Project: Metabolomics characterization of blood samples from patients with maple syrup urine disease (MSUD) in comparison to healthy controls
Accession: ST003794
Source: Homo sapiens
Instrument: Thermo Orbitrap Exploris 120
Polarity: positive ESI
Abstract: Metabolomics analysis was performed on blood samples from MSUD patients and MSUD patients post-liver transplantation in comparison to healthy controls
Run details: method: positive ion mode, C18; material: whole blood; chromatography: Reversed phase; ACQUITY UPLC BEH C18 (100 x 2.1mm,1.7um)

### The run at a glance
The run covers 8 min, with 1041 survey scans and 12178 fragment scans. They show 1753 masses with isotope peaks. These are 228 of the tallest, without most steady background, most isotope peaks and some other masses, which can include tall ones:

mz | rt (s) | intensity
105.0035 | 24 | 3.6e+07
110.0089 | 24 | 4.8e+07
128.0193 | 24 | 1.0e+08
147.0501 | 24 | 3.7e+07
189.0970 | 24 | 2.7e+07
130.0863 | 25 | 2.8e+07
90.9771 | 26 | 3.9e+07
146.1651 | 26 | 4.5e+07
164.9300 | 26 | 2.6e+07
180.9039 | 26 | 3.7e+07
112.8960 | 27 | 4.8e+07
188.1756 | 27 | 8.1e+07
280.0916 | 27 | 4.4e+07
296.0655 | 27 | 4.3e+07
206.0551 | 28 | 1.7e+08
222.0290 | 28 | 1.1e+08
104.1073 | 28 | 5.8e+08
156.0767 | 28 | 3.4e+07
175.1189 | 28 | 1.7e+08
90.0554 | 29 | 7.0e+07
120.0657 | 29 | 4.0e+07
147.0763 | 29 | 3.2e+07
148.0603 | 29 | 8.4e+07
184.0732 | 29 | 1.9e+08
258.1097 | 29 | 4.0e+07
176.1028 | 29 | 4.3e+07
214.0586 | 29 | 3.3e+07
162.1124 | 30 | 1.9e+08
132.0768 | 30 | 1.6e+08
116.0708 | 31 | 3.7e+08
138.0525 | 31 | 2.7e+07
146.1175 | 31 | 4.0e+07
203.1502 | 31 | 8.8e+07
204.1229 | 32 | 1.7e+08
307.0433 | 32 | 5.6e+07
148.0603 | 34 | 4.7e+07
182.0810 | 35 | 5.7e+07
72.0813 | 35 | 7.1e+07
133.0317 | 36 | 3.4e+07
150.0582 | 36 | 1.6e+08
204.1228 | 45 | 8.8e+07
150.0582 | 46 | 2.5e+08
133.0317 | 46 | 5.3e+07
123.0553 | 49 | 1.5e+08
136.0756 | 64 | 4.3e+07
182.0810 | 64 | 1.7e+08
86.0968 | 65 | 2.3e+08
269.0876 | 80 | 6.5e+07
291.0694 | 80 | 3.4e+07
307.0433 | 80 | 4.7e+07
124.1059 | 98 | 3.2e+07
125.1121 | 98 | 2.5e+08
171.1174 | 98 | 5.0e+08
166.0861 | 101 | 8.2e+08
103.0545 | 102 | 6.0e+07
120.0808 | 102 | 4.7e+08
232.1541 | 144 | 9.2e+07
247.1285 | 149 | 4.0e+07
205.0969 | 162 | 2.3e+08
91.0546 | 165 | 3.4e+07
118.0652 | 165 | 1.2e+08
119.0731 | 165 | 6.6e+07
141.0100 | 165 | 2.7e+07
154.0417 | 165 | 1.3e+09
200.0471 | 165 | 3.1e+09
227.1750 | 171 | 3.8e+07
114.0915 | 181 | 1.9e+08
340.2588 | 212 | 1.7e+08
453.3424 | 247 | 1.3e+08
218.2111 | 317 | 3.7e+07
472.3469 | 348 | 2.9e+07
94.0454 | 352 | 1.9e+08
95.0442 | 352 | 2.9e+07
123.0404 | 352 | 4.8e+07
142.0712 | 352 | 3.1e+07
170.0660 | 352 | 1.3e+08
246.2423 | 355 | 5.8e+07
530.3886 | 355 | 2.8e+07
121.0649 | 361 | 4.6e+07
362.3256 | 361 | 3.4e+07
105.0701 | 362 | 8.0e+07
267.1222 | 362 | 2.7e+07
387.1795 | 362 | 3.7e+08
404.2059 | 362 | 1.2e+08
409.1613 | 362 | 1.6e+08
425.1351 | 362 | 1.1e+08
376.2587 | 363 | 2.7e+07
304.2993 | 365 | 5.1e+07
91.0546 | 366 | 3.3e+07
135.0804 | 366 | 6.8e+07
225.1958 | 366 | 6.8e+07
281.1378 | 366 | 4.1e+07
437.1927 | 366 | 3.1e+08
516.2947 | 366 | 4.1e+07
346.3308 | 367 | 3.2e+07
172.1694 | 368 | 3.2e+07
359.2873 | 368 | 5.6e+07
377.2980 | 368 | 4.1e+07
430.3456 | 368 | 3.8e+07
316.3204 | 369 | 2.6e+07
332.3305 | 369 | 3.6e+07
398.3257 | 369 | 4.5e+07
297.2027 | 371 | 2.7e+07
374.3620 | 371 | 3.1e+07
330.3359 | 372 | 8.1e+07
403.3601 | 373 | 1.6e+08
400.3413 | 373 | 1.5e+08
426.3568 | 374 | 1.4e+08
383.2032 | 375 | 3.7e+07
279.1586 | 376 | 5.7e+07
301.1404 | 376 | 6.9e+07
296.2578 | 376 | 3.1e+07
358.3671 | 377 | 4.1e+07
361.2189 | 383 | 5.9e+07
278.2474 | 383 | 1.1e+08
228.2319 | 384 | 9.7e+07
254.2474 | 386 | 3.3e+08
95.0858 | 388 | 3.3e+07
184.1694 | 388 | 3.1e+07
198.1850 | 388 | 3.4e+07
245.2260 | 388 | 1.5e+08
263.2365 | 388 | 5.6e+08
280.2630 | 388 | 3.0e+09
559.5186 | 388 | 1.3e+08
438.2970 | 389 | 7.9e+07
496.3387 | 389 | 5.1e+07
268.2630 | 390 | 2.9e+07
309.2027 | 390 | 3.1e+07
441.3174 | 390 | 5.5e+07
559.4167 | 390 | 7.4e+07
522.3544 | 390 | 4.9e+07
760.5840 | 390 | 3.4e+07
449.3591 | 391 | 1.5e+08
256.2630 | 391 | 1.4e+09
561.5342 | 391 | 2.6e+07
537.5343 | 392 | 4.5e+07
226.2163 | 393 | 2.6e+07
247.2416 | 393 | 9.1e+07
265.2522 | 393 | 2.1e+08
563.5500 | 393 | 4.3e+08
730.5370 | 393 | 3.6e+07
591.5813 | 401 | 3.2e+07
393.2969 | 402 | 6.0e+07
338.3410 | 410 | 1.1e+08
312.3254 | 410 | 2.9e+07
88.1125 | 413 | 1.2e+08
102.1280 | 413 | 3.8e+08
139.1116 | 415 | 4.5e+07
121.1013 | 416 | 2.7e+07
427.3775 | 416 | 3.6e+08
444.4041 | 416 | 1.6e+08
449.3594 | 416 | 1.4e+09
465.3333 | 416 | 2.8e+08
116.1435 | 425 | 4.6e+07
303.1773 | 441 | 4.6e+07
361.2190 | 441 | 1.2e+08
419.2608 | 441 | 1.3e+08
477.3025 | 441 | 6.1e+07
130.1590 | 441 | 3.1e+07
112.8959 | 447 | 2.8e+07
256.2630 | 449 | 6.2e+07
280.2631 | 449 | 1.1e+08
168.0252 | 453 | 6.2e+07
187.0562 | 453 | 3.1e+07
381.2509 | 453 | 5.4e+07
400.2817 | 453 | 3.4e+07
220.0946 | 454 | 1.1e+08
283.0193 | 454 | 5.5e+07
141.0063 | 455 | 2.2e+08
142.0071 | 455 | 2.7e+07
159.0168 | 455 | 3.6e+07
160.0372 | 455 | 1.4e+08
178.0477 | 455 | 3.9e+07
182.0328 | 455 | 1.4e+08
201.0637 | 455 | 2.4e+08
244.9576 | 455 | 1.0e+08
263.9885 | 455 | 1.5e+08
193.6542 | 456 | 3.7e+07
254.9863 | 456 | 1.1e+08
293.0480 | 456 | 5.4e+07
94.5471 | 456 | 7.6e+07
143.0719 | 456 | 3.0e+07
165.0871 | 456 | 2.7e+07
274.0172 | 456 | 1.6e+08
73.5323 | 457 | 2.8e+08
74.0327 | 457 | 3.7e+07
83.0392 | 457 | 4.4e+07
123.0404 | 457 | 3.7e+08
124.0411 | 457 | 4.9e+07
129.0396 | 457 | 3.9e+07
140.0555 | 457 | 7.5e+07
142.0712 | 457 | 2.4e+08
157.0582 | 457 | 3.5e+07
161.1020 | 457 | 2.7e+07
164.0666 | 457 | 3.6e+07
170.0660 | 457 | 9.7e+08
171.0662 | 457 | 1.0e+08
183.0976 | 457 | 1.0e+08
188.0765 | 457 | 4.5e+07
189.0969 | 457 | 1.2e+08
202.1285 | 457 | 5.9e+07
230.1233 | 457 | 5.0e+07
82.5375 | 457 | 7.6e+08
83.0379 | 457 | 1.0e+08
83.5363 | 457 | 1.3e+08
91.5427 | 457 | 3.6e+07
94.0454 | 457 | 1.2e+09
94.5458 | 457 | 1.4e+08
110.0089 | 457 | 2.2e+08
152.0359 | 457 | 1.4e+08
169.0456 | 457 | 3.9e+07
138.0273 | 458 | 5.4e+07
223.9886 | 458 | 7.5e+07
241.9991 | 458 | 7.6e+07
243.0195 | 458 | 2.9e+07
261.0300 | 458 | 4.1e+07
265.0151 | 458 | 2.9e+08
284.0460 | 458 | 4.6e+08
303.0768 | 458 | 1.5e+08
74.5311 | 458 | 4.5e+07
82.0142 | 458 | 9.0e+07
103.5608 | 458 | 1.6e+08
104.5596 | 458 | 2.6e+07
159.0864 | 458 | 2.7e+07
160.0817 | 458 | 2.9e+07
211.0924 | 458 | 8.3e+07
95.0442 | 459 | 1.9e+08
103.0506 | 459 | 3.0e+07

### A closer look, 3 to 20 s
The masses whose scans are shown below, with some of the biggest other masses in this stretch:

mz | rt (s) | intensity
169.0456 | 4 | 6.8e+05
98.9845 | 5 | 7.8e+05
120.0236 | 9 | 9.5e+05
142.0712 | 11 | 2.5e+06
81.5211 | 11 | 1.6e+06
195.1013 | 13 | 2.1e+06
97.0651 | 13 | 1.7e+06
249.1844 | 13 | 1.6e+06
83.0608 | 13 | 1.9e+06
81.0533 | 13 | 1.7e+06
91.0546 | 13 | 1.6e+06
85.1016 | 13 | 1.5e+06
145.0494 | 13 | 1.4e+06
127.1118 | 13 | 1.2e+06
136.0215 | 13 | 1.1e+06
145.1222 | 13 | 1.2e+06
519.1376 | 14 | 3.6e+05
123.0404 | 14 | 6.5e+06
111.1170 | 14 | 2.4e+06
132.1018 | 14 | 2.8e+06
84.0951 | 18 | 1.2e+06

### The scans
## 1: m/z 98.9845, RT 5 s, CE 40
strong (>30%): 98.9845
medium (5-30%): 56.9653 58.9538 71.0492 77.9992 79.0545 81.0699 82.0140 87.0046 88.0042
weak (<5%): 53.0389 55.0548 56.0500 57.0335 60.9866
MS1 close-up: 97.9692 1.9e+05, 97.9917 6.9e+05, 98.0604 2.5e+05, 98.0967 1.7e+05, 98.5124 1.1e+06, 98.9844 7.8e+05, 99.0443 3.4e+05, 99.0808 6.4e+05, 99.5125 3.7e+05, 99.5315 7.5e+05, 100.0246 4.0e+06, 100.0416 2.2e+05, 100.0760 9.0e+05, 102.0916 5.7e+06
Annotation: Formula: undetermined. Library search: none. The spectrum may be mixed.

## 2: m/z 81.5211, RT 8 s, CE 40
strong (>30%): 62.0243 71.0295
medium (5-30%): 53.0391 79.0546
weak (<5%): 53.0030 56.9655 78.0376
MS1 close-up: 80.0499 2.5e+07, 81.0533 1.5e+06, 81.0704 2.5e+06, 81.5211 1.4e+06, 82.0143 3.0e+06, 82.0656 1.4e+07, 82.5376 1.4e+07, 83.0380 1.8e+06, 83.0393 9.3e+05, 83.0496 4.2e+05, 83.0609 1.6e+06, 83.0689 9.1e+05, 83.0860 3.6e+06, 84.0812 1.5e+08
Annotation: Formula: undetermined. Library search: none. The spectrum may be mixed.

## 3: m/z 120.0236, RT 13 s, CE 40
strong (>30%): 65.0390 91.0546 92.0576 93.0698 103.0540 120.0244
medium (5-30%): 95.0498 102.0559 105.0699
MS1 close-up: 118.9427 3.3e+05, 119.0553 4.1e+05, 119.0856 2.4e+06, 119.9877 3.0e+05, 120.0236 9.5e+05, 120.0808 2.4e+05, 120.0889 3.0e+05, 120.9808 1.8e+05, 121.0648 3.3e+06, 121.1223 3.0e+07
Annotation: Formula: undetermined. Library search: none. The spectrum may be mixed.

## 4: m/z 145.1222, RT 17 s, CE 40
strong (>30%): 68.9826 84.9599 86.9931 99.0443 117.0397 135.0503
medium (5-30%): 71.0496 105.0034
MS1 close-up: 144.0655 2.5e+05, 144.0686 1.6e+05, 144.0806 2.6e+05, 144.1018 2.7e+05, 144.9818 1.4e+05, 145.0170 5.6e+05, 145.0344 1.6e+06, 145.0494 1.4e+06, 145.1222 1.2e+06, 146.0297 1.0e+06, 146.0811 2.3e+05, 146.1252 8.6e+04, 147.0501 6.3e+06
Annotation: Ion C8H17O2+, likely [M+H]+ of C8H16O2; structure open. Some main peaks are unassigned, so the spectrum may be mixed. The spectrum may be mixed.

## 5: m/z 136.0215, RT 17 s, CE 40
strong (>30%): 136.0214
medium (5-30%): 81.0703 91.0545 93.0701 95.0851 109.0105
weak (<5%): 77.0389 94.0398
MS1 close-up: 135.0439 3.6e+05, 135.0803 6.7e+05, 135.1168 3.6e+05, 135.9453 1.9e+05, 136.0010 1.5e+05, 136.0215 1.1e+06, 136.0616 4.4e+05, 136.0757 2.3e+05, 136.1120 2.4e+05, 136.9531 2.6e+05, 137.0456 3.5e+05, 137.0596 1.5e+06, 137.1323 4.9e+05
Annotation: Tentative composition C7H6NS+. This spectrum alone may not be enough to confirm it. The spectrum may be mixed.

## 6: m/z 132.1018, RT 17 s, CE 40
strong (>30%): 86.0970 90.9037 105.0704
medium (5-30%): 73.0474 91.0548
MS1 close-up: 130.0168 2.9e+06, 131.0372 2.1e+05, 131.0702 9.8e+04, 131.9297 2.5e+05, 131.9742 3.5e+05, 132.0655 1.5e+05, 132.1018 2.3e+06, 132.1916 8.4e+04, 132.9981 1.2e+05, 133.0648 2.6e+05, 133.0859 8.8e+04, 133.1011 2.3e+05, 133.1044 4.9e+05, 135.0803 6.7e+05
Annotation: Mass differences fit CH2O2 to 86.0970. Small ions: 86.0970 C5H12N+. Formula: undetermined. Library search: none.

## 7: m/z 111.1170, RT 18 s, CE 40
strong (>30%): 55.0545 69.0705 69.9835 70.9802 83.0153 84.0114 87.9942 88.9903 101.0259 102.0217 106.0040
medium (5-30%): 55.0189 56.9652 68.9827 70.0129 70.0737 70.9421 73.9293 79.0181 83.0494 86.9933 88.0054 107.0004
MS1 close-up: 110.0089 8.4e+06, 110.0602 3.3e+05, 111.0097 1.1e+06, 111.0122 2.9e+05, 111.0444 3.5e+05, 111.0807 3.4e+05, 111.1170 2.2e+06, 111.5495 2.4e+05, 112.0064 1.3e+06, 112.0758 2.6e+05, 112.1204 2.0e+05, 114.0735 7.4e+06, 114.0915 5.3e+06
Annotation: The ion is C8H15+. Possibly formed in the source. Some main peaks are unassigned, so the spectrum may be mixed. The spectrum may be mixed.

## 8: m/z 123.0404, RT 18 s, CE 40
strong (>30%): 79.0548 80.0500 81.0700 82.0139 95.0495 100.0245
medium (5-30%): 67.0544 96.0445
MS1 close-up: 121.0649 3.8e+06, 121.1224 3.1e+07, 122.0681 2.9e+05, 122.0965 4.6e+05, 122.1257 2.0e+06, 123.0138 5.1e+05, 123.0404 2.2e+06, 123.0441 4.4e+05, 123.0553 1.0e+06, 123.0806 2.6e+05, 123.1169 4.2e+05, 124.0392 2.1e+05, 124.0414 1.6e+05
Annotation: Small ions: 67.0544 C5H7+. Formula: undetermined. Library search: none. The spectrum may be mixed.

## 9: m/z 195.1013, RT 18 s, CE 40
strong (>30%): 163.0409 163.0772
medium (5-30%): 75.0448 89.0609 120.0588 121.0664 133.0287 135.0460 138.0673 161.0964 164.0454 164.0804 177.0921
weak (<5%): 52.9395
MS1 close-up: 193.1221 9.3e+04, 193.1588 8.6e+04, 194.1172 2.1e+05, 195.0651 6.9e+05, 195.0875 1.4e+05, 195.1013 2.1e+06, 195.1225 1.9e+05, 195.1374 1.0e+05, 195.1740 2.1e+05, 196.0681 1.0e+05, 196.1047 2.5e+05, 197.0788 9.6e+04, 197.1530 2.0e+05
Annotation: The ion is C11H15O3+. This ion alone may not settle the call. Some main peaks are unassigned, so the spectrum may be mixed.

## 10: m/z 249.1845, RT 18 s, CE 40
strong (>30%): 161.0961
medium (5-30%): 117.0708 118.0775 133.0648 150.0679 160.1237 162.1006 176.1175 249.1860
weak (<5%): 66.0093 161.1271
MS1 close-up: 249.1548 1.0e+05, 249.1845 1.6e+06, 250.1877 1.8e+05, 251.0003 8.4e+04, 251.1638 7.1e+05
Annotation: Ion C16H25O2+, likely [M+H]+ of C16H24O2; structure open. Estimated probability 0.76.
Peaks: 117.0708: C9H9+ | 118.0775: C9H10+• | 133.0648: C9H9O+ | 150.0679: C9H10O2+• | 161.0961: C11H13O+ | 249.1860: C16H25O2+ precursor

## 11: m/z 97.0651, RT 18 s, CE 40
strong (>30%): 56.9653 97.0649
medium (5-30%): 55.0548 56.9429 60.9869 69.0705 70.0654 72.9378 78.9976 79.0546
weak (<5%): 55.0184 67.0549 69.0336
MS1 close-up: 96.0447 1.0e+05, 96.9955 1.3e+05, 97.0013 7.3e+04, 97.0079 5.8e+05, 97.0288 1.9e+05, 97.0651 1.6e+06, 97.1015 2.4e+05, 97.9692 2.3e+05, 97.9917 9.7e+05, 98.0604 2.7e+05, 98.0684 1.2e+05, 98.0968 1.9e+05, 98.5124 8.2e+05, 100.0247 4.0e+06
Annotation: Mass differences fit H2O to 79.0546, CO to 69.0705, C2H2O to 55.0548. Small ions: 79.0546 C6H7+, 69.0705 C5H9+, 69.0336 C4H5O+, 67.0549 C5H7+, 55.0548 C4H7+, 55.0184 C3H3O+. Formula: undetermined. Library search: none.

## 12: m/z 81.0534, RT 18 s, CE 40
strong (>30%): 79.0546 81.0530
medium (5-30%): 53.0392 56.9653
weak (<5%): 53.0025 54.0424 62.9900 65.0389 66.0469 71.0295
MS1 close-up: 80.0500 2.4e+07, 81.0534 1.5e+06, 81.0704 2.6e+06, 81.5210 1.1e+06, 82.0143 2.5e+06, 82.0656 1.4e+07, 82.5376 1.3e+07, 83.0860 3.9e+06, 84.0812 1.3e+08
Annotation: Formula: undetermined. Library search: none. The spectrum may be mixed.

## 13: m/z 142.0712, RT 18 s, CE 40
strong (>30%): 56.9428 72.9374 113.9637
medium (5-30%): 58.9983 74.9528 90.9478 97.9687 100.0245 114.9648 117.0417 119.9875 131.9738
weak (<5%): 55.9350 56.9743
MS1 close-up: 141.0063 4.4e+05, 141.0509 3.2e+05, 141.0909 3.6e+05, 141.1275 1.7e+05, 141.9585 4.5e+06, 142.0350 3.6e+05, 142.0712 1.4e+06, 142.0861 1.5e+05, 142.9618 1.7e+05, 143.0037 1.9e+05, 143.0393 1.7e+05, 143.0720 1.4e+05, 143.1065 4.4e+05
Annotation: Reads as inorganic or metal-containing ion. Estimated probability 0.80. The spectrum may be mixed.

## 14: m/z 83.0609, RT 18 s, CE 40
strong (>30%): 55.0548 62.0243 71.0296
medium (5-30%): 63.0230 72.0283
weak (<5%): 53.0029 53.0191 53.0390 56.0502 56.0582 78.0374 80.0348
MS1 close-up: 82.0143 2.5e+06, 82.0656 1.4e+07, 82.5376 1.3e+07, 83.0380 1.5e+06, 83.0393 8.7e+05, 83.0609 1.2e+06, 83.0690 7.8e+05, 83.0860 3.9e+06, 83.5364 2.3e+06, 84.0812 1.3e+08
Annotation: Small ions: 55.0548 C4H7+. Formula: undetermined. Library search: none. The spectrum may be mixed.

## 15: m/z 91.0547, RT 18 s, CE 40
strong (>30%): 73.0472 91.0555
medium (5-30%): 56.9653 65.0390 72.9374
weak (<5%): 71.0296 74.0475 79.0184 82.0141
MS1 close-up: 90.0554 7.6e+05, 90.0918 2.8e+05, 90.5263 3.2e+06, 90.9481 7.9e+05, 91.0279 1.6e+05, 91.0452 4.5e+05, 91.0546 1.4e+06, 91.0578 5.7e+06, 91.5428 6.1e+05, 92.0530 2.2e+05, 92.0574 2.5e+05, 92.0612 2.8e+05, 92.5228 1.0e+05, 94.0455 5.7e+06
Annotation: Reads as siloxane background ion. Estimated probability 0.95. The spectrum may be mixed.

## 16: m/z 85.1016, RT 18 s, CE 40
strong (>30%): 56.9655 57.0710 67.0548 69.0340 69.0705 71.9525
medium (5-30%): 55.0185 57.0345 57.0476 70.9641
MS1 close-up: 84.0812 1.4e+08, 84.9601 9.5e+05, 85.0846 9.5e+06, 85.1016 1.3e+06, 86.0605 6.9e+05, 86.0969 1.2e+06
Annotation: Tentative composition C6H13+. The spectrum may be mixed.

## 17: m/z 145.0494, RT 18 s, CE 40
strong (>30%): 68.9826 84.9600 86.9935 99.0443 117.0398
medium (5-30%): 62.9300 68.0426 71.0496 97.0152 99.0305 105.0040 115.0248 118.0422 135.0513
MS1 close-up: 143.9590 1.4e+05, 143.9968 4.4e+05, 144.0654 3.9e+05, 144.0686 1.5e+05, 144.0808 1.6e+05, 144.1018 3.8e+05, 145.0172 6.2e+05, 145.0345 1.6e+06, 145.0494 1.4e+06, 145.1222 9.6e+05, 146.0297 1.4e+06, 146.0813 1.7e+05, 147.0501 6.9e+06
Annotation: The ion is C6H9O4+. Some main peaks are unassigned, so the spectrum may be mixed. The spectrum may be mixed.

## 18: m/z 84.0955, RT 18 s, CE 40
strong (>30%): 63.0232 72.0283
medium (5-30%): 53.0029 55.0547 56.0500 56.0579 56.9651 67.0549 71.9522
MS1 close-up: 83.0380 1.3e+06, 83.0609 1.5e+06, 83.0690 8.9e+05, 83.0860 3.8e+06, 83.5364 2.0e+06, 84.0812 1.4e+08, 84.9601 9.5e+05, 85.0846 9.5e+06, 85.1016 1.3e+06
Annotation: Small ions: 55.0547 C4H7+. Formula: undetermined. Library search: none. The spectrum may be mixed.

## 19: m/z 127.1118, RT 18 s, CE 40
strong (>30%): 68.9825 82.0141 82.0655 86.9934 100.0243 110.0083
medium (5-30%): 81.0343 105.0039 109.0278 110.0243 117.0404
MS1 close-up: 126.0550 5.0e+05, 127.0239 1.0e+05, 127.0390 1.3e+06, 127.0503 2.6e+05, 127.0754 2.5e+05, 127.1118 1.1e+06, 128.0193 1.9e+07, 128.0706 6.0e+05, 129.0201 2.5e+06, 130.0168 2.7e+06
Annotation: Tentative composition C8H15O+. This ion alone may not settle the call. Some main peaks are unassigned, so the spectrum may be mixed. The spectrum may be mixed.

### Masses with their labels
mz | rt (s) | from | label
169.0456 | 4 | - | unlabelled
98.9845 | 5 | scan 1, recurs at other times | unlabelled (perhaps background, or a peak's tail)
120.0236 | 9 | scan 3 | unlabelled
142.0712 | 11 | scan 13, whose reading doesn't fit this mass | unlabelled
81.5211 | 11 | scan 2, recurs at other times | unlabelled (perhaps background, or a peak's tail)
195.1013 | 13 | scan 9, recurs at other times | probably C11H15O3+ (the spectrum may be mixed) (perhaps background, or a peak's tail)
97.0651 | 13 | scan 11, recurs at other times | unlabelled (perhaps background, or a peak's tail)
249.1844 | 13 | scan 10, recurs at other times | probably C16H24O2 [M+H]+ (perhaps background, or a peak's tail)
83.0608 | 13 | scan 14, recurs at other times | unlabelled (perhaps background, or a peak's tail)
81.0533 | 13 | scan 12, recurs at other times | unlabelled (perhaps background, or a peak's tail)
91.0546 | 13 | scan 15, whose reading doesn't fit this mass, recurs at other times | unlabelled (perhaps background, or a peak's tail)
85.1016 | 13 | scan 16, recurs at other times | tentatively C6H13+ (the spectrum may be mixed) (perhaps background, or a peak's tail)
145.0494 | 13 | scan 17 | probably C6H9O4+ (the spectrum may be mixed)
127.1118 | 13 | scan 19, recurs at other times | tentatively C8H15O+ (the spectrum may be mixed) (perhaps background, or a peak's tail)
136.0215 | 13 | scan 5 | tentatively C7H6NS+ (the spectrum may be mixed)
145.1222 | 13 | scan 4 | probably C8H16O2 [M+H]+ (the spectrum may be mixed)
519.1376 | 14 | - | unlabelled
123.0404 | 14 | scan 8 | unlabelled
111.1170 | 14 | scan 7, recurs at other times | probably C8H15+ (the spectrum may be mixed) (perhaps background, or a peak's tail)
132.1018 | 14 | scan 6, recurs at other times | unlabelled (perhaps background, or a peak's tail)
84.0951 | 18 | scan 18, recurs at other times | unlabelled (perhaps background, or a peak's tail)